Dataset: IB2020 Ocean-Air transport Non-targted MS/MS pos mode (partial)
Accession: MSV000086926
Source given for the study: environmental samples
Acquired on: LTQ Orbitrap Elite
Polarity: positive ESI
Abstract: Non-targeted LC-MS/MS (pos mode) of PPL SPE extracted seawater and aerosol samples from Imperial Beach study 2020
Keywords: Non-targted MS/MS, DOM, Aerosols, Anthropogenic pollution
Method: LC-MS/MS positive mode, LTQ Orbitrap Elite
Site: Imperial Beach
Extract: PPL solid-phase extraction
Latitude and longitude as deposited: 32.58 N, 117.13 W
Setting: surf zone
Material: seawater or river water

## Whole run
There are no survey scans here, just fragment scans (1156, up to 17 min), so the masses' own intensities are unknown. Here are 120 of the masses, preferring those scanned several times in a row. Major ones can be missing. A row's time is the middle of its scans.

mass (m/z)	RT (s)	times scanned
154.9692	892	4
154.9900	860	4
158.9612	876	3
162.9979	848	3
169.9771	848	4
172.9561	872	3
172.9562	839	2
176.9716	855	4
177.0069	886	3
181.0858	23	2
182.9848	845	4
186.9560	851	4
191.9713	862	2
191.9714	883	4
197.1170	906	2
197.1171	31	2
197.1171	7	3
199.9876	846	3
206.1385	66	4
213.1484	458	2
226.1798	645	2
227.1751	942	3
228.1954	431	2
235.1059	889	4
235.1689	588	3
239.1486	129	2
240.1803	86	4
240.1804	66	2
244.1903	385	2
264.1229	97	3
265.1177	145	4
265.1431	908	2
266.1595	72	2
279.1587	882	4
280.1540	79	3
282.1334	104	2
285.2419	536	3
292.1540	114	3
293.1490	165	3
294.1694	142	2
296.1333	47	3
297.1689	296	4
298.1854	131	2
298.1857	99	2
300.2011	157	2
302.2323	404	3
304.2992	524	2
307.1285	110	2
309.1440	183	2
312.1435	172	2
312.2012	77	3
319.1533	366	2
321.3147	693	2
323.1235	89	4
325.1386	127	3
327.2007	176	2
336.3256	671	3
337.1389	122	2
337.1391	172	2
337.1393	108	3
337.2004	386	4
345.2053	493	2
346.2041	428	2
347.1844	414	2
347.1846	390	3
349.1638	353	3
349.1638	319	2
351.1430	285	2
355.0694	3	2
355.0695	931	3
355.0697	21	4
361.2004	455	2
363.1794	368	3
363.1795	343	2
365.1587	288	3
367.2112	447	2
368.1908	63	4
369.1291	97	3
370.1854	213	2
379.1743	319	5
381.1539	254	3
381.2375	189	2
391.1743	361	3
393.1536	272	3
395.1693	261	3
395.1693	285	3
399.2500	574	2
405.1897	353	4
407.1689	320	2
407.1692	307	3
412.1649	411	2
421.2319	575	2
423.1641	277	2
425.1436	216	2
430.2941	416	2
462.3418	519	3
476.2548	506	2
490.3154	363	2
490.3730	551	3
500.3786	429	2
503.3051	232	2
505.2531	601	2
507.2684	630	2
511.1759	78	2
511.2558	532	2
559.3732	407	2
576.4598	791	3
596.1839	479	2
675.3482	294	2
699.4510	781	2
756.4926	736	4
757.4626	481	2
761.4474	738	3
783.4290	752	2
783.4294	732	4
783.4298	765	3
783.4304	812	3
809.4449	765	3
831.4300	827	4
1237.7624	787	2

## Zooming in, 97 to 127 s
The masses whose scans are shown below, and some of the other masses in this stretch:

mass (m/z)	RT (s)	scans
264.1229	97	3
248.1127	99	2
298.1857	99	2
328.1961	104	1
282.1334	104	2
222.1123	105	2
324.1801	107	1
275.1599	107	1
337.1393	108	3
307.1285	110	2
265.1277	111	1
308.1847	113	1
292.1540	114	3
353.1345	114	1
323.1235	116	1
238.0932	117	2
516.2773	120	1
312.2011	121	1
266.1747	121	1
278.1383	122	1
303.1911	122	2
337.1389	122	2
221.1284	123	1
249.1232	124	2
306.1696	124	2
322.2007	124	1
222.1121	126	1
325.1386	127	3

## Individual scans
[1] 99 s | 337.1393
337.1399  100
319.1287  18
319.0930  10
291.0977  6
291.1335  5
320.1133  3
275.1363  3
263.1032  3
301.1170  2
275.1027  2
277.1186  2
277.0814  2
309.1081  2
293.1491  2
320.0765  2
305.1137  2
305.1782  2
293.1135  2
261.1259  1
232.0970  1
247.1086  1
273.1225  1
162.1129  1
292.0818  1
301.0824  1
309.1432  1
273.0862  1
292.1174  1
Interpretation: Mass differences fit 2 H2O to 301.1170, CO2 to 293.1491, CH2O2 to 291.1335.

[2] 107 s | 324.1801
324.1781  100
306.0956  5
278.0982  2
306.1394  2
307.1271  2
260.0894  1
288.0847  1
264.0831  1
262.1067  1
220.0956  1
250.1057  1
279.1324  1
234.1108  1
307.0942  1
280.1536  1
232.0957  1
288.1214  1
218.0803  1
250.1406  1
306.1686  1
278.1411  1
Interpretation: Tentative composition C17H26NO5+. This spectrum alone may not be enough to confirm it.

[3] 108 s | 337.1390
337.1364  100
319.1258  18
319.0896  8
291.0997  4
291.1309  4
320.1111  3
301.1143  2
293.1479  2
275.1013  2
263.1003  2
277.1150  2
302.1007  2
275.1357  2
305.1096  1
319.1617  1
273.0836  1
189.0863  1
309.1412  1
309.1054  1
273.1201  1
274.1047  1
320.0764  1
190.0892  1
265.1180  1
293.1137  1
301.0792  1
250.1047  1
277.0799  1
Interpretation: Tentative composition C16H21N2O6+.

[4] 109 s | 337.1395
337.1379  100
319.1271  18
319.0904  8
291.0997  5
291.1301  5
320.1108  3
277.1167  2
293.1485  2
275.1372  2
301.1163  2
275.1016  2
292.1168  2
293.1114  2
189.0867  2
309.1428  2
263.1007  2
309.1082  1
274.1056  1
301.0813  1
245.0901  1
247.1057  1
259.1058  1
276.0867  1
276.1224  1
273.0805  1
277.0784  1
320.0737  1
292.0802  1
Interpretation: Tentative composition C16H21N2O6+. Confidence 0.85.
Assigned peaks: 337.1379 C16H21N2O6+ precursor; 320.1108 C16H18NO6+ (NH3 lost); 319.1271 C16H19N2O5+ (H2O lost); 309.1428 C15H21N2O5+ (CO lost); 301.1163 C16H17N2O4+ (2 H2O lost); 293.1485 C15H21N2O4+ (CO2 lost); 293.1114 C14H17N2O5+ (C2H4O lost); 292.1168 C15H18NO5+ (CH3NO lost); 292.0802 C14H14NO6+ (C2H7N lost); 277.1167 C14H17N2O4+ (C2H4O2 lost); 276.1224 C15H18NO4+ (CH3NO2 lost); 275.1372 C15H19N2O3+ (CH2O3 lost); 275.1016 C14H15N2O4+ (C2H6O2 lost); 274.1056 C15H16NO4+ (CH5NO2 lost); 263.1007 C13H15N2O4+ (C3H6O2 lost); 259.1058 C14H15N2O3+ (C2H6O3 lost); 247.1057 C13H15N2O3+ (C3H6O3 lost); 245.0901 C13H13N2O3+ (C3H8O3 lost); 189.0867 C7H13N2O4+

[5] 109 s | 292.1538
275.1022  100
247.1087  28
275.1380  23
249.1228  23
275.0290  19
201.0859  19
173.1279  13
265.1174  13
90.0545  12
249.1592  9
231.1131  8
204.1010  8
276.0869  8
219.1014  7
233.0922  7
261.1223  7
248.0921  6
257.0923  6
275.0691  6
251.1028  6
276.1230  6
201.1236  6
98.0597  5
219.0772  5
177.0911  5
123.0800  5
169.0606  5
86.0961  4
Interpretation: Tentative composition C16H22NO4+. A better scan would help confirm this. Some main peaks are unassigned, so the spectrum may be mixed.

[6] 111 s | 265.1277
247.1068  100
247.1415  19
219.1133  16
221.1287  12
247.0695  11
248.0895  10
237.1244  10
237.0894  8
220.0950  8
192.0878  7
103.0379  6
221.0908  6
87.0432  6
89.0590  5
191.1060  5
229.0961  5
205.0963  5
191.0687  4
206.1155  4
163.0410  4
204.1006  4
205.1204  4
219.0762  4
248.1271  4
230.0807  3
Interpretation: Small ions: 103.0379 C4H7O3+, 89.0590 C4H9O2+, 87.0432 C4H7O2+.

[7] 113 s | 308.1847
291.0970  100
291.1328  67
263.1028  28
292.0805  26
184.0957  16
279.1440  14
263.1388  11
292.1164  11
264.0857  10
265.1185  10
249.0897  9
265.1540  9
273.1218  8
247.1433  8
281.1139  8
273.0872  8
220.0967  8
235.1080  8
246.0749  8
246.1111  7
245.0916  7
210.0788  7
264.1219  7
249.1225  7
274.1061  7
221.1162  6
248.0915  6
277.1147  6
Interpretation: Likely metal adduct ion. Confidence 0.80.

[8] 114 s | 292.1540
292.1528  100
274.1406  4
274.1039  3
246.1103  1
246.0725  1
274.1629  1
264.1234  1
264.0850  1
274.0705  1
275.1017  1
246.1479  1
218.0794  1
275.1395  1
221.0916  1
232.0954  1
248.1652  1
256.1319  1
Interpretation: Tentative composition C16H22NO4+.

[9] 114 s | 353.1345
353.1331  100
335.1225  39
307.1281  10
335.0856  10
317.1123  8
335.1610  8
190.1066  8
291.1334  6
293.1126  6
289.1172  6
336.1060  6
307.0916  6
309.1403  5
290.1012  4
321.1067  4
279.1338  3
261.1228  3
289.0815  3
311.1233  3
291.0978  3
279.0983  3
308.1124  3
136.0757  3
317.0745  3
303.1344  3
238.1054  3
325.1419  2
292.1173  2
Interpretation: Tentative composition C16H21N2O7+. A better scan would help confirm this. Confidence 0.81.
Assigned peaks: 353.1331 C16H21N2O7+ precursor; 336.1060 C16H18NO7+ (NH3 lost); 335.1225 C16H19N2O6+ (H2O lost); 321.1067 C15H17N2O6+ (CH4O lost); 317.1123 C16H17N2O5+ (2 H2O lost); 307.0916 C14H15N2O6+ (C2H6O lost); 290.1012 C15H16NO5+ (CH5NO2 lost); 289.1172 C15H17N2O4+ (CH2O2 + H2O lost); 261.1228 C14H17N2O3+ (C2H4O4 lost); 238.1054 C12H16NO4+; 190.1066 C8H16NO4+; 136.0757 C8H10NO+

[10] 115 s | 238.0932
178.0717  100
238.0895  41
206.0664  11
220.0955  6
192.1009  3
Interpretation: Tentative composition C9H12N5O3+. Confidence 0.67.
Possible structures for C9H11N5O3 [M+H]+ (probability): COC(=O)C(C)Nc1nc2nc[nH]c2c(=O)[nH]1 (in silico): 0.14; something else: 0.86
Assigned peaks: 238.0895 C9H12N5O3+ precursor; 206.0664 C8H8N5O2+ (CH4O lost); 178.0717 C7H8N5O+ (C2H4O2 lost)

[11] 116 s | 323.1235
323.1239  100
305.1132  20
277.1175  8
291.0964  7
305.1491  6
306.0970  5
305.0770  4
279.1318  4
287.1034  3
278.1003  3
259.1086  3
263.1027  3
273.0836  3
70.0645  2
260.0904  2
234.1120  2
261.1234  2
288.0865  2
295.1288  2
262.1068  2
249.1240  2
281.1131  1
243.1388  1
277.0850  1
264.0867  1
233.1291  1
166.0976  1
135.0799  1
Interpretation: Tentative composition C15H19N2O6+.

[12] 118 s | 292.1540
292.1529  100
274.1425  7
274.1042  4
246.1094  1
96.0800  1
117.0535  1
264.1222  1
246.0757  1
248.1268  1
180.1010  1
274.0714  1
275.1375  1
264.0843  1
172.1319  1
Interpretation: Tentative composition C16H22NO4+. Confidence 0.59.
Assigned peaks: 292.1529 C16H22NO4+ precursor; 274.1425 C16H20NO3+ (H2O lost); 264.1222 C14H18NO4+ (C2H4 lost); 248.1268 C14H18NO3+ (C2H4O lost); 180.1010 C10H14NO2+; 172.1319 C9H18NO2+; 117.0535 C5H9O3+; 96.0800 C6H10N+

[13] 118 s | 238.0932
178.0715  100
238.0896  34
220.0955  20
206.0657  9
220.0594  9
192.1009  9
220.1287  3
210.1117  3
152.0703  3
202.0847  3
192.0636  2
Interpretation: Tentative composition C9H12N5O3+. Confidence 0.67.
Possible structures for C9H11N5O3 [M+H]+ (probability): COC(=O)C(C)Nc1nc2nc[nH]c2c(=O)[nH]1 (in silico): 0.14; something else: 0.86
Assigned peaks: 238.0896 C9H12N5O3+ precursor; 206.0657 C8H8N5O2+ (CH4O lost); 178.0715 C7H8N5O+ (C2H4O2 lost)

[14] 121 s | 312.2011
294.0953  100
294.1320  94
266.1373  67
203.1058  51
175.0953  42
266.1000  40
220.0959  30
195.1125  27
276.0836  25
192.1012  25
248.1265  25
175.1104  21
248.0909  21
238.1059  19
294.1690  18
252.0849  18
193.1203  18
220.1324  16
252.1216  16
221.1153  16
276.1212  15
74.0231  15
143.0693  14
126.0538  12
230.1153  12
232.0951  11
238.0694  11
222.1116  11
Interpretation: Tentative composition C13H30NO7+. This spectrum alone may not be enough to confirm it.

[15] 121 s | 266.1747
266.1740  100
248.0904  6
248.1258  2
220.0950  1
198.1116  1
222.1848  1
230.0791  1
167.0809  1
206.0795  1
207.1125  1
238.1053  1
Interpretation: Tentative composition C15H24NO3+. A better scan would help confirm this.

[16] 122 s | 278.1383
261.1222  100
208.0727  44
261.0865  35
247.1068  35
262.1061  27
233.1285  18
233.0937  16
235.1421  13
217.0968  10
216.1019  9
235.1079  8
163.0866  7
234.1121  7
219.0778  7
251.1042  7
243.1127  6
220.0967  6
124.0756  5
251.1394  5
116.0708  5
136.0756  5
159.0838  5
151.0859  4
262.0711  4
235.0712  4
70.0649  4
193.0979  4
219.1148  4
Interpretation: Likely calcium adduct ion: CaC9H24N3O4+. Confidence 0.60.

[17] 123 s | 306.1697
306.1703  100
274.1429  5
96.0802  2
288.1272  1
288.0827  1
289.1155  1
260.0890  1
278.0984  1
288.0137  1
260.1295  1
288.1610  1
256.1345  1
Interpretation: Mass differences fit CH4O to 274.1429. Formula candidates: C17H24NO4+ 0.80. If right, neutral C17H23NO4, [M+H]+. Under C17H24NO4+: fragments: 274.1429 C16H20NO3+, 96.0802 C6H10N+.

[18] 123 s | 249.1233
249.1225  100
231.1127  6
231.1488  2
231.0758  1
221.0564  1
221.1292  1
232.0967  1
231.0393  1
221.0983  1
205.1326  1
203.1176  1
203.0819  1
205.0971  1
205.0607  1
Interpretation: Likely formula C13H16N2O3 ([M+H]+, ion C13H17N2O3+).

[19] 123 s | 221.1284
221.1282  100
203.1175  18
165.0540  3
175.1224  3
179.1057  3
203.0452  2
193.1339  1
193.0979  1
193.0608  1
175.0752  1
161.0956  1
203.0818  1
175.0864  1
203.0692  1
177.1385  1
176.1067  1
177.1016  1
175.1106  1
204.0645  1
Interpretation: Likely formula C12H16N2O2 ([M+H]+, ion C12H17N2O2+). Confidence 0.78.
Possible structures for C12H16N2O2 [M+H]+ (probability): 4-(5,6,7,8-tetrahydro-1,8-naphthyridin-2-yl)butanoic acid, O=C(O)CCCc1ccc2c(n1)NCCC2: 0.16; something else: 0.84
Assigned peaks: 221.1282 C12H17N2O2+ precursor; 203.1175 C12H15N2O+ (H2O lost); 179.1057 C11H15O2+ (CH2N2 lost); 175.1224 C11H15N2+ (CH2O2 lost); 175.0752 C11H11O2+ (CH6N2 lost); 161.0956 C11H13O+ (CH4N2O lost)

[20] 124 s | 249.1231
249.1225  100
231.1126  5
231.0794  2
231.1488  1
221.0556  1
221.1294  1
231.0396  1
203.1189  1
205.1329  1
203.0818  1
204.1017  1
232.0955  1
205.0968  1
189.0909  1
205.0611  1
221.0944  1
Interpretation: Likely formula C13H16N2O3 ([M+H]+, ion C13H17N2O3+).

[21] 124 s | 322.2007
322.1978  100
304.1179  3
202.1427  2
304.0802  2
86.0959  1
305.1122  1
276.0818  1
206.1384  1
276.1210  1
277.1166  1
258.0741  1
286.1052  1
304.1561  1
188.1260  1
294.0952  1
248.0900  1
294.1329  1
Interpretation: Tentative composition C18H28NO4+. This spectrum alone may not be enough to confirm it.

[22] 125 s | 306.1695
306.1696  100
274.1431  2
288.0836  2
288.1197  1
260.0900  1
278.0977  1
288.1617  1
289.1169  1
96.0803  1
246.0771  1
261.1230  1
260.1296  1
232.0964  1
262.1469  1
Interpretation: Tentative composition C17H24NO4+. A better scan would help confirm this.

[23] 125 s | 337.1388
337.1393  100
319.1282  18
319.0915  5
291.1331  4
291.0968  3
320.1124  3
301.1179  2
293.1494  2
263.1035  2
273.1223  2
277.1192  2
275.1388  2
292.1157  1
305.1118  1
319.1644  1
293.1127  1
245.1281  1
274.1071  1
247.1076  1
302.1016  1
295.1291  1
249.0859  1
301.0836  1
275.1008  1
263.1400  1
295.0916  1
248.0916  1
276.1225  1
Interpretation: Tentative composition C16H21N2O6+.

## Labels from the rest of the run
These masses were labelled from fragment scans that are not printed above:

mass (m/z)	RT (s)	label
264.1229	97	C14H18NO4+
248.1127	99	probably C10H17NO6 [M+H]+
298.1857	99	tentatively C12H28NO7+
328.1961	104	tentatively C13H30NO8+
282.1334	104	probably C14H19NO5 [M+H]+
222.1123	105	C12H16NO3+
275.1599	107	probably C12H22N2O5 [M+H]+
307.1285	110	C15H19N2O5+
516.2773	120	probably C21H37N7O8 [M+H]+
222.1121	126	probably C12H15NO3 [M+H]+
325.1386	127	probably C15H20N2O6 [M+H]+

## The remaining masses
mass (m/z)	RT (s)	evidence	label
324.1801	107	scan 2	tentatively C17H26NO5+
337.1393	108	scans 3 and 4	tentatively C16H21N2O6+
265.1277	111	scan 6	not assigned
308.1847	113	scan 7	probably a metal adduct ion
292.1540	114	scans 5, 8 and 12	tentatively C16H22NO4+ (the spectrum may be mixed)
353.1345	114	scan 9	tentatively C16H21N2O7+
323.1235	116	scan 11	tentatively C15H19N2O6+
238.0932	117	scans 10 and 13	tentatively C9H12N5O3+
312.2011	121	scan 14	tentatively C13H30NO7+
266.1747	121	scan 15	tentatively C15H24NO3+
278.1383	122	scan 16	probably a calcium adduct ion
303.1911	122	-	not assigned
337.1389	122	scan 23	tentatively C16H21N2O6+
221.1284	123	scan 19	probably C12H16N2O2 [M+H]+
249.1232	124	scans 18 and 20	probably C13H16N2O3 [M+H]+
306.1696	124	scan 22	tentatively C17H24NO4+
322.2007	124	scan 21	tentatively C18H28NO4+